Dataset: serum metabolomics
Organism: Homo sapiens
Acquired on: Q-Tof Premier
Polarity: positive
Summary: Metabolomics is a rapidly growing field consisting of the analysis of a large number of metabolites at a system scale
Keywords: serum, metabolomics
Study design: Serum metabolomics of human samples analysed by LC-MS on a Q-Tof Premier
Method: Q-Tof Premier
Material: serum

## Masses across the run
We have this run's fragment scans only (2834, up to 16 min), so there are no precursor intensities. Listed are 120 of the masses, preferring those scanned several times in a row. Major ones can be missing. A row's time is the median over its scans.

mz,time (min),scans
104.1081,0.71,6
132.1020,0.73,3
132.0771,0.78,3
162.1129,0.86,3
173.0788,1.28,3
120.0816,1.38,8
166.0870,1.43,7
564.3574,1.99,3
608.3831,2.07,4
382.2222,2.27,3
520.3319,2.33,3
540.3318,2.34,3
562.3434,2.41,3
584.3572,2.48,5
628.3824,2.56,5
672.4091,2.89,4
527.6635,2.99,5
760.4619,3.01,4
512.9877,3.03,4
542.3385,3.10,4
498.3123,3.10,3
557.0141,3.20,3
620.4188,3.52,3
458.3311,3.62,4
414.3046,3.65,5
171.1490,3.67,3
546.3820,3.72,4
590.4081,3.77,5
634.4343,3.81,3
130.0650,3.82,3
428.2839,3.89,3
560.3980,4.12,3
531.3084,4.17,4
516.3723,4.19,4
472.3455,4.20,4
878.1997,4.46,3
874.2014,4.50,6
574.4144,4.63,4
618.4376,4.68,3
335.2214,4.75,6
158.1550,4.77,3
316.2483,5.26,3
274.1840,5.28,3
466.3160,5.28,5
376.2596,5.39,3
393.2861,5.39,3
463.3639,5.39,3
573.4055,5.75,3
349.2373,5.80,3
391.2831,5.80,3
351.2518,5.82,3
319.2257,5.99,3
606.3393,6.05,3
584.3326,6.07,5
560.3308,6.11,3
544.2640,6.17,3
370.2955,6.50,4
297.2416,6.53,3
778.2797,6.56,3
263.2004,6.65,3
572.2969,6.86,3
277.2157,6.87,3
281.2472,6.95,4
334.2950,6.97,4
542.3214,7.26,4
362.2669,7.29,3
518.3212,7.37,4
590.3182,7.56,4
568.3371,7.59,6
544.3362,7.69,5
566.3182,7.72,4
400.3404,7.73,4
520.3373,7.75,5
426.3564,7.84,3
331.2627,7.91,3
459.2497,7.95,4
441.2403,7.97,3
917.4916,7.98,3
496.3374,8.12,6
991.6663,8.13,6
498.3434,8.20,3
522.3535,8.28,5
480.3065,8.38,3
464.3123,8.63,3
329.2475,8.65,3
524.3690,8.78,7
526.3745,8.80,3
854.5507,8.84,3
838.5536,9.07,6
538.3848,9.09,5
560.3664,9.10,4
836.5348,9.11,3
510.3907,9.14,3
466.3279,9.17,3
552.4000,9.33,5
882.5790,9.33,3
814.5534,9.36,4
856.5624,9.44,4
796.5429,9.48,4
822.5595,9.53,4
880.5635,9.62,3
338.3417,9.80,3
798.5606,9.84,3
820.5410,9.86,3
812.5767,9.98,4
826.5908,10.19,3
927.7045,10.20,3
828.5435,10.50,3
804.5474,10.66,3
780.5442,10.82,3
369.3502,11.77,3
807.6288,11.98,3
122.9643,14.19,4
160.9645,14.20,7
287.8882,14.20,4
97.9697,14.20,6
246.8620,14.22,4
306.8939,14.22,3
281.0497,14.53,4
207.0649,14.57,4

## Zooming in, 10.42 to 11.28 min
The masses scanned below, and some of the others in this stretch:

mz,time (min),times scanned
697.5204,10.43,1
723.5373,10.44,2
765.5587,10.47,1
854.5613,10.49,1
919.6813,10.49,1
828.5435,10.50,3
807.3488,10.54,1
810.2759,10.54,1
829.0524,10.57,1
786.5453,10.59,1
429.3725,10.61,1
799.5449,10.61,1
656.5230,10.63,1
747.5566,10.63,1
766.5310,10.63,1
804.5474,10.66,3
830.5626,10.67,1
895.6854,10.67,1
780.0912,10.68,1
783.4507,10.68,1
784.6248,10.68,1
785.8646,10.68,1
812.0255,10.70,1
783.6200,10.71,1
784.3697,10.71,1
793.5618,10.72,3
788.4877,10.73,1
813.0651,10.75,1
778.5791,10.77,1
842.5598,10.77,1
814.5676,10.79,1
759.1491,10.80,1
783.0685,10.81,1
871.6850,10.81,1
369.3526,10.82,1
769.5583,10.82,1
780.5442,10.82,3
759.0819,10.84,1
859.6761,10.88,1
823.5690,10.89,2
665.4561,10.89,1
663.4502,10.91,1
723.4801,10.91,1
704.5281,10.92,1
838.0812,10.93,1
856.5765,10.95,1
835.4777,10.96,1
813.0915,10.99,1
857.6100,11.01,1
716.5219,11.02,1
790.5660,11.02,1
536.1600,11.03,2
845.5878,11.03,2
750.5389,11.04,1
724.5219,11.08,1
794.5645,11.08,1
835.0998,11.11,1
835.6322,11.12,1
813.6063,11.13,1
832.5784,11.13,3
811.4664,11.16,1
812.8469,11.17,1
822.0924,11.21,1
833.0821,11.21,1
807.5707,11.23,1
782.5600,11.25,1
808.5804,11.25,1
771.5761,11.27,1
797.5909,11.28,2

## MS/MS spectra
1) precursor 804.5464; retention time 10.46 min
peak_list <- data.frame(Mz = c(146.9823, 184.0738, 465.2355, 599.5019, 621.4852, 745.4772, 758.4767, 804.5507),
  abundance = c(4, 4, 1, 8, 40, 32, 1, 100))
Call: Ion C44H80NNaO8P+, likely [M+Na]+ of C44H80NO8P; structure open. Likely class: Glycerophospholipids.
Fragment ions:
  m/z 804.5507 C44H80NNaO8P+ (precursor)
  m/z 745.4772 C41H71NaO8P+ (loss of C3H9N)
  m/z 146.9823 C2H5NaO4P+

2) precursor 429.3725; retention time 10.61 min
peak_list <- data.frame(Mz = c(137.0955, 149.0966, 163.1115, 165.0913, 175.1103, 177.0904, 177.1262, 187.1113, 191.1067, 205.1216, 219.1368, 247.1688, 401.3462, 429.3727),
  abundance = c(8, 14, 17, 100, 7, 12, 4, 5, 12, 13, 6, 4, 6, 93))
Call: Ion formula C29H49O2+; adduct and structure open. Likely class: Prenol lipids.
Candidates, with the chance of each:
  Cc1c(C)c2c(c(C)c1O)C=CC(C)(CCCC(C)CCCC(C)CCCC(C)C)O2 as [M+H]+: 12%
  Tocopherylquinone, CC1=C(C)C(=O)C(CCC(C)(O)CCCC(C)CCCC(C)CCCC(C)C)=C(C)C1=O as [M+H-H2O]+: 9%
  Cc1c(C)c2c(c(C)c1O)CCC(C)(CCCC(C)CCCC(C)CCCC(C)(C)O)O2 as [M+H-H2O]+: 4%
  13-hydroxy-alpha-tocopherol, Cc1c(C)c2c(c(C)c1O)CCC(C)(CCCC(C)CCCC(C)CCCC(C)CO)O2 as [M+H-H2O]+: 3%
  none of these: 72%
Fragment ions:
  m/z 429.3727 C29H49O2+ (precursor)
  m/z 401.3462 C27H45O2+ (loss of C2H4)
  m/z 205.1216 C13H17O2+
  m/z 191.1067 C12H15O2+
  m/z 187.1113 C13H15O+
  m/z 177.0904 C11H13O2+
  m/z 165.0913 C10H13O2+
  m/z 163.1115 C11H15O+
  m/z 149.0966 C10H13O+
  m/z 137.0955 C9H13O+

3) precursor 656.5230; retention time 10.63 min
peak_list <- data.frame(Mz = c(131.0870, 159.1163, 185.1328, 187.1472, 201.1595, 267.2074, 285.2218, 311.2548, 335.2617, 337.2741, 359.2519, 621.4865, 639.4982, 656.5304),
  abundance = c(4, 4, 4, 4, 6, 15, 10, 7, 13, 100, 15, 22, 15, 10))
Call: Ion C41H70NO5+, likely [M+NH4]+ of C41H66O5; structure open. Likely class: Glycerolipids.
Fragment ions:
  m/z 656.5304 C41H70NO5+ (precursor)
  m/z 639.4982 C41H67O5+ (loss of NH3)
  m/z 621.4865 C41H65O4+ (loss of H2O + NH3)
  m/z 337.2741 C21H37O3+
  m/z 335.2617 C21H35O3+
  m/z 285.2218 C20H29O+
  m/z 159.1163 C12H15+

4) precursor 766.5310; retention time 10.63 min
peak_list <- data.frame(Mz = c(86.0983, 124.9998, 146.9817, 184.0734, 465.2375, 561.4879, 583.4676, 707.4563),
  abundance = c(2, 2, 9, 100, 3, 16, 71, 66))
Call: Best ion formula, uncertain: C41H78NNaO8P+. This scan alone may not settle the call.
Fragment ions:
  m/z 146.9817 C2H5NaO4P+

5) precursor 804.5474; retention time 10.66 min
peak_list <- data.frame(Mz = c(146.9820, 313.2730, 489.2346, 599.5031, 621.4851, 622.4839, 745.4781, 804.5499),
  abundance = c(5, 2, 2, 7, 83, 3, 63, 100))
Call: Ion C44H80NNaO8P+, likely [M+Na]+ of C44H80NO8P; structure open. Likely class: Glycerophospholipids.
Fragment ions:
  m/z 804.5499 C44H80NNaO8P+ (precursor)
  m/z 745.4781 C41H71NaO8P+ (loss of C3H9N)
  m/z 146.9820 C2H5NaO4P+

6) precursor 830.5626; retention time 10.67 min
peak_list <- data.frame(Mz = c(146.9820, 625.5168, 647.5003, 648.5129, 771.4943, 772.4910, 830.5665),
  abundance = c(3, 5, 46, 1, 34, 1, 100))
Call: Ion C46H82NNaO8P+, likely [M+Na]+ of C46H82NO8P; structure open. Likely class: Glycerophospholipids.
Fragment ions:
  m/z 830.5665 C46H82NNaO8P+ (precursor)
  m/z 771.4943 C43H73NaO8P+ (loss of C3H9N)
  m/z 146.9820 C2H5NaO4P+

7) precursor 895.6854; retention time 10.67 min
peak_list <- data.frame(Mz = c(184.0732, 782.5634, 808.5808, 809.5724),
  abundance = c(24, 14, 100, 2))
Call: Best ion formula, uncertain: C51H96N2O8P+.

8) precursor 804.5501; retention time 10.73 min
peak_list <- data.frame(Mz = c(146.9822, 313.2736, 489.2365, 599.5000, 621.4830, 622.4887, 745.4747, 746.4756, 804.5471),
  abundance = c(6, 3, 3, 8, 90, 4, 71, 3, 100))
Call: Lipid PC 36:4 (C44H80NO8P, [M+Na]+), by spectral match. Only the total of carbons and double bonds is known. Compound class: phosphatidylcholine.
Fragment ions:
  m/z 804.5471 C44H80NNaO8P+ (precursor)
  m/z 313.2736 C19H37O3+
  m/z 146.9822 C2H5NaO4P+

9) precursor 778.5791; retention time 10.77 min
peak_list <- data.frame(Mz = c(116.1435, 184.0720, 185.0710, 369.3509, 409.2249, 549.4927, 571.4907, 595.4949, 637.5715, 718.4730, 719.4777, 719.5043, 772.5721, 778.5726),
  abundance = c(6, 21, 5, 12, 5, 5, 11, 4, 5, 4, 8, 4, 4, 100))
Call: Small ions: 116.1435 C7H18N+.

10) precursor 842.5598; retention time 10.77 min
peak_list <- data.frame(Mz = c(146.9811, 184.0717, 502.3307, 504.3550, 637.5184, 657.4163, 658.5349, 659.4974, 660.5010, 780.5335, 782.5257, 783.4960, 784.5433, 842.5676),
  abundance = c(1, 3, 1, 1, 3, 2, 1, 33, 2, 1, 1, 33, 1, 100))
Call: Ion C47H82NNaO8P+, likely [M+Na]+ of C47H82NO8P; structure open. Likely class: Glycerophospholipids.
Fragment ions:
  m/z 842.5676 C47H82NNaO8P+ (precursor)
  m/z 783.4960 C44H73NaO8P+ (loss of C3H9N)

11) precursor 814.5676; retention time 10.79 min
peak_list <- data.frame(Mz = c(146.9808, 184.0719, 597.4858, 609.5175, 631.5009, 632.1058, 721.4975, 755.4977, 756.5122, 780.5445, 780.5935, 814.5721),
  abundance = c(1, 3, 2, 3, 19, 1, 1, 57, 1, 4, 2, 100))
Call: Ion C46H82NNaO7P+, likely [M+Na]+ of C46H82NO7P; structure open. Likely class: Glycerophospholipids.
Fragment ions:
  m/z 814.5721 C46H82NNaO7P+ (precursor)
  m/z 755.4977 C43H73NaO7P+ (loss of C3H9N)

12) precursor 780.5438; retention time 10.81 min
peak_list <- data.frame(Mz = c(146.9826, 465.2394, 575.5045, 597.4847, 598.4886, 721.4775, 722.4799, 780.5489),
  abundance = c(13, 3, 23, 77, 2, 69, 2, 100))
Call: Ion C42H80NNaO8P+, likely [M+Na]+ of C42H80NO8P; structure open. Likely class: Glycerophospholipids.
Fragment ions:
  m/z 780.5489 C42H80NNaO8P+ (precursor)
  m/z 721.4775 C39H71NaO8P+ (loss of C3H9N)
  m/z 146.9826 C2H5NaO4P+

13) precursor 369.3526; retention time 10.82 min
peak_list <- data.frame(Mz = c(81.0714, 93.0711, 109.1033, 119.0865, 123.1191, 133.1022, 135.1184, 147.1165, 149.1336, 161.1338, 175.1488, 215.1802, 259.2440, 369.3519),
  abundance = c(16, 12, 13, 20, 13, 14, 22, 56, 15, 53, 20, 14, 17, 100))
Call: Ion formula C27H45+; adduct and structure open. Likely class: Steroids and steroid derivatives.
Fragment ions:
  m/z 369.3519 C27H45+ (precursor)
  m/z 259.2440 C19H31+
  m/z 215.1802 C16H23+
  m/z 175.1488 C13H19+
  m/z 161.1338 C12H17+
  m/z 149.1336 C11H17+
  m/z 147.1165 C11H15+
  m/z 135.1184 C10H15+
  m/z 133.1022 C10H13+
  m/z 119.0865 C9H11+
  m/z 93.0711 C7H9+
  m/z 81.0714 C6H9+

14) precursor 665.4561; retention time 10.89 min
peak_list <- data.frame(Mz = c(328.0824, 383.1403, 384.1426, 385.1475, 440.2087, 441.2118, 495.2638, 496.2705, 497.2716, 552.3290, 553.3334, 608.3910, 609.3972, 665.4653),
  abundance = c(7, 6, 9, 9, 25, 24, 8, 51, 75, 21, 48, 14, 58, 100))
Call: Best ion formula, uncertain: C42H64O4P+. What was isolated is the M+2 isotope of that ion.

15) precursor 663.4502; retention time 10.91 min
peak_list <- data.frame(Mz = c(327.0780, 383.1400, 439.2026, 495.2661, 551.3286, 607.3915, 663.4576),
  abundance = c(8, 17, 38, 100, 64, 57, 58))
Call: [M+H]+ of Tris(2,4-di-tert-butylphenyl)phosphate (C42H63O4P); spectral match. CC(C)(C)c1ccc(OP(=O)(Oc2ccc(C(C)(C)C)cc2C(C)(C)C)Oc2ccc(C(C)(C)C)cc2C(C)(C)C)c(C(C)(C)C)c1. Compound class: Organic acids and derivatives > Organic phosphoric acids and derivatives.
Fragment ions:
  m/z 663.4576 C42H64O4P+ (precursor)
  m/z 607.3915 C38H56O4P+ (loss of C4H8)
  m/z 551.3286 C34H48O4P+
  m/z 495.2661 C30H40O4P+
  m/z 439.2026 C26H32O4P+
  m/z 383.1400 C22H24O4P+

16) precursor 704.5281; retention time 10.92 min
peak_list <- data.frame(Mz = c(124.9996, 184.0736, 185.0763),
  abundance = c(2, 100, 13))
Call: Ion C38H75NO8P+, likely [M+H]+ of C38H74NO8P; structure open. Likely class: Glycerophospholipids.
Fragment ions:
  m/z 184.0736 C5H15NO4P+

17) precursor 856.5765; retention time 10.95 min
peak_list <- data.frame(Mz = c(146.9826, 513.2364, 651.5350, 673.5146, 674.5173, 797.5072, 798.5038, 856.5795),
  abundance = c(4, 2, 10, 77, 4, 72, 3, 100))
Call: Ion C48H84NNaO8P+, likely [M+Na]+ of C48H84NO8P; structure open. Likely class: Glycerophospholipids.
Fragment ions:
  m/z 856.5795 C48H84NNaO8P+ (precursor)
  m/z 797.5072 C45H75NaO8P+ (loss of C3H9N)
  m/z 146.9826 C2H5NaO4P+

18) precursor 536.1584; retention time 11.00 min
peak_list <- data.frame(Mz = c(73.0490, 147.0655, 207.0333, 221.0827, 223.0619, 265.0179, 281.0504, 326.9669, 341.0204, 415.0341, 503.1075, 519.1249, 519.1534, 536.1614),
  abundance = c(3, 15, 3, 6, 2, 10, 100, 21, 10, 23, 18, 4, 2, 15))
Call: Likely siloxane background ion.

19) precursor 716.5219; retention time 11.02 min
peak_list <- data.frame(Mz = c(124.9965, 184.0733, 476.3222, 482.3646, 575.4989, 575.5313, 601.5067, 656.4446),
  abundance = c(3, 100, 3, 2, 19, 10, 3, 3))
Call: Ion formula C39H75NO8P+; adduct and structure open. Likely class: Glycerophospholipids.
Fragment ions:
  m/z 184.0733 C5H15NO4P+

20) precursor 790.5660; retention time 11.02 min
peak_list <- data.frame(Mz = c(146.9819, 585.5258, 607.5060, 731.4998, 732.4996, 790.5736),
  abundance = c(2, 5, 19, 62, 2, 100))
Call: Ion C44H82NNaO7P+, likely [M+Na]+ of C44H82NO7P; structure open. Likely class: Glycerophospholipids.
Fragment ions:
  m/z 790.5736 C44H82NNaO7P+ (precursor)
  m/z 731.4998 C41H73NaO7P+ (loss of C3H9N)

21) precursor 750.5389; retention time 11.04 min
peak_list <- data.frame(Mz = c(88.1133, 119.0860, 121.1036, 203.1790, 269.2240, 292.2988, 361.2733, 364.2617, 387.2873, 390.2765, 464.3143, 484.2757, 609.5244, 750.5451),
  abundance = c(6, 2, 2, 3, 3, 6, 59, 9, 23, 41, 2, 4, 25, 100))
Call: Ion C43H77NO7P+, likely [M+H]+ of C43H76NO7P; structure open.
Fragment ions:
  m/z 750.5451 C43H77NO7P+ (precursor)
  m/z 390.2765 C20H41NO4P+
  m/z 364.2617 C18H39NO4P+
  m/z 361.2733 C23H37O3+
  m/z 292.2988 C20H38N+
  m/z 203.1790 C15H23+
  m/z 88.1133 C5H14N+

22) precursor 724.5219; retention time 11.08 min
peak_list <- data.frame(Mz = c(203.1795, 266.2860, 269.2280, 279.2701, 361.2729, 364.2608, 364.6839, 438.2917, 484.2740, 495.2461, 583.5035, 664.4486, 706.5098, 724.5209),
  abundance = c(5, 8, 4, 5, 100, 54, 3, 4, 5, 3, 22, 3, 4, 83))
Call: Lipid PE O-36:5 (C41H74NO7P, [M+H]+), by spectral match.
Fragment ions:
  m/z 364.2608 C18H39NO4P+
  m/z 361.2729 C23H37O3+
  m/z 279.2701 C19H35O+
  m/z 269.2280 C20H29+
  m/z 266.2860 C18H36N+
  m/z 203.1795 C15H23+

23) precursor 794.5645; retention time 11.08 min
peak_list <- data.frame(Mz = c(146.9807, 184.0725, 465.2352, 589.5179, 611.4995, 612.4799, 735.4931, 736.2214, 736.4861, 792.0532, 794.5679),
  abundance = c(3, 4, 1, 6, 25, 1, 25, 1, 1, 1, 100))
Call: Best ion formula, uncertain: C43H82NNaO8P+.
Fragment ions:
  m/z 794.5679 C43H82NNaO8P+ (precursor)
  m/z 735.4931 C40H73NaO8P+ (loss of C3H9N)

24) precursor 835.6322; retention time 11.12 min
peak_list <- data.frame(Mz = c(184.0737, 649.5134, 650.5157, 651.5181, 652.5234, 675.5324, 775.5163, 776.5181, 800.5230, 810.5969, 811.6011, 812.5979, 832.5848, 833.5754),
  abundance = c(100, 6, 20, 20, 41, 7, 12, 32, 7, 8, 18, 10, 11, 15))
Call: Ion formula C48H88N2O7P+; adduct and structure open. Likely class: Glycerophospholipids.
Fragment ions:
  m/z 650.5157 C35H73NO7P+
  m/z 184.0737 C5H15NO4P+

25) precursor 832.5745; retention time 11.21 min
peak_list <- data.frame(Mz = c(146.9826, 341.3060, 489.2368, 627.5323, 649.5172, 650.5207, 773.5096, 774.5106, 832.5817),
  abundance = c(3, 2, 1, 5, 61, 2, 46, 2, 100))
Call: Ion C46H84NNaO8P+, likely [M+Na]+ of C46H84NO8P; structure open. Likely class: Glycerophospholipids.
Fragment ions:
  m/z 832.5817 C46H84NNaO8P+ (precursor)
  m/z 773.5096 C43H75NaO8P+ (loss of C3H9N)
  m/z 146.9826 C2H5NaO4P+

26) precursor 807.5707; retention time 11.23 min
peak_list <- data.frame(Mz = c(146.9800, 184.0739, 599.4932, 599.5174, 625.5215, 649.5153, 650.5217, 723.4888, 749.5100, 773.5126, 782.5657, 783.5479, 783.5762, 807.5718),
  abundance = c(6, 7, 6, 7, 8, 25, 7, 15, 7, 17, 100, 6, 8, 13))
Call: Best ion formula, uncertain: C48H80NaO8+. The call may need more than this one scan.
Candidates for C24H40O4 [2M+Na]+, with the chance of each:
  ChenoDeoxyCholic acid, CC(CCC(=O)O)C1CCC2C3C(O)CC4CC(O)CCC4(C)C3CCC12C: 11%
  none of these: 89%
Fragment ions:
  m/z 807.5718 C48H80NaO8+ (precursor)
  m/z 723.4888 C42H68NaO8+ (loss of C6H12)
  m/z 649.5153 C41H70NaO4+

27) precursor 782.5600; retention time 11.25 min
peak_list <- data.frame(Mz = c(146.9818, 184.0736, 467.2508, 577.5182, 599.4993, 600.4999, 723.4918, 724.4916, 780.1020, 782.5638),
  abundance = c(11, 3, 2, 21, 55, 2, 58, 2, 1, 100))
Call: Ion formula C42H82NNaO8P+; adduct and structure open. Likely class: Glycerophospholipids.
Fragment ions:
  m/z 782.5638 C42H82NNaO8P+ (precursor)
  m/z 724.4916 C38H72NNaO8P+ (loss of C4H10)
  m/z 723.4918 C39H73NaO8P+ (loss of C3H9N)
  m/z 146.9818 C2H5NaO4P+

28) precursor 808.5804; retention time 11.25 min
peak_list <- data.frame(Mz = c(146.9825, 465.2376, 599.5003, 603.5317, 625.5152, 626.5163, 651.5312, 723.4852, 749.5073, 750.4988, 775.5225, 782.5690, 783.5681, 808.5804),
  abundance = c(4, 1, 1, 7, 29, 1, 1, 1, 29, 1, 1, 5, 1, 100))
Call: Best ion formula, uncertain: C44H84NNaO8P+. Likely class: Glycerophospholipids.
Fragment ions:
  m/z 808.5804 C44H84NNaO8P+ (precursor)
  m/z 749.5073 C41H75NaO8P+ (loss of C3H9N)
  m/z 146.9825 C2H5NaO4P+

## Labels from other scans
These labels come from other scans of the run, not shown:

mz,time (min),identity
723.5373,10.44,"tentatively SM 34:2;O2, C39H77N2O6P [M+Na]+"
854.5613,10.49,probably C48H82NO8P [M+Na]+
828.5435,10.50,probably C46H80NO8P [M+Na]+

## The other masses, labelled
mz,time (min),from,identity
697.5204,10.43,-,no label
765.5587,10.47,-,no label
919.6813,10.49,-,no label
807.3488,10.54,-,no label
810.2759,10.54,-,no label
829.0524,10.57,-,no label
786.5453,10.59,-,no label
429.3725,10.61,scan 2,C29H49O2+
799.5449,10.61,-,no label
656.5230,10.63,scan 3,probably C41H66O5 [M+NH4]+
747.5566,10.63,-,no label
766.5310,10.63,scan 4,tentatively C41H78NNaO8P+
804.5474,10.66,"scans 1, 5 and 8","putatively PC 36:4, C44H80NO8P [M+Na]+"
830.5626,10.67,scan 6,probably C46H82NO8P [M+Na]+
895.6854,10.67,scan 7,tentatively C51H96N2O8P+
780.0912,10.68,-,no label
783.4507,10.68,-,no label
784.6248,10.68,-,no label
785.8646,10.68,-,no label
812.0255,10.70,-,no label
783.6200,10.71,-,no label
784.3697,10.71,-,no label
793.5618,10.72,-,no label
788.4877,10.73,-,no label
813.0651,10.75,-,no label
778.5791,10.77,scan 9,no label
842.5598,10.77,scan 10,probably C47H82NO8P [M+Na]+
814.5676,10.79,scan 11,probably C46H82NO7P [M+Na]+
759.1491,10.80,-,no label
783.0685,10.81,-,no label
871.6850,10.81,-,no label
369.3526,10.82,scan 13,C27H45+
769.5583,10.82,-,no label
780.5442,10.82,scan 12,probably C42H80NO8P [M+Na]+
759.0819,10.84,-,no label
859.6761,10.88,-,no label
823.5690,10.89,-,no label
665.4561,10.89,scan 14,perhaps an isotope peak of C42H64O4P+
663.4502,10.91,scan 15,"putatively Tris(2,4-di-tert-butylphenyl)phosphate, C42H63O4P [M+H]+, usually a lab contaminant"
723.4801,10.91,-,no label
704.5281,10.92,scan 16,probably C38H74NO8P [M+H]+
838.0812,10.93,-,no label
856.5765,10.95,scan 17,probably C48H84NO8P [M+Na]+
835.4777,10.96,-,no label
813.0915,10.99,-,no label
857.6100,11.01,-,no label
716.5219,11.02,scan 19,C39H75NO8P+
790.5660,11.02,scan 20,probably C44H82NO7P [M+Na]+
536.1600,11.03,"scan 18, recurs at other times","probably a siloxane background ion (perhaps background, or a peak's tail)"
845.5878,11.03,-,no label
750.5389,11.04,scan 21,probably C43H76NO7P [M+H]+
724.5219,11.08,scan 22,"putatively PE O-36:5, C41H74NO7P [M+H]+"
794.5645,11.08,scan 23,tentatively C43H82NNaO8P+
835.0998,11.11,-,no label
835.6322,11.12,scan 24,C48H88N2O7P+
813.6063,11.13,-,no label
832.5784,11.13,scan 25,probably C46H84NO8P [M+Na]+
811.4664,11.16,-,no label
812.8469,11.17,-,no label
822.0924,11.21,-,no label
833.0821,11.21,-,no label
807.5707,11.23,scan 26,tentatively C48H80NaO8+
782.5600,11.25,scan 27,C42H82NNaO8P+
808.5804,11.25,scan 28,tentatively C44H84NNaO8P+
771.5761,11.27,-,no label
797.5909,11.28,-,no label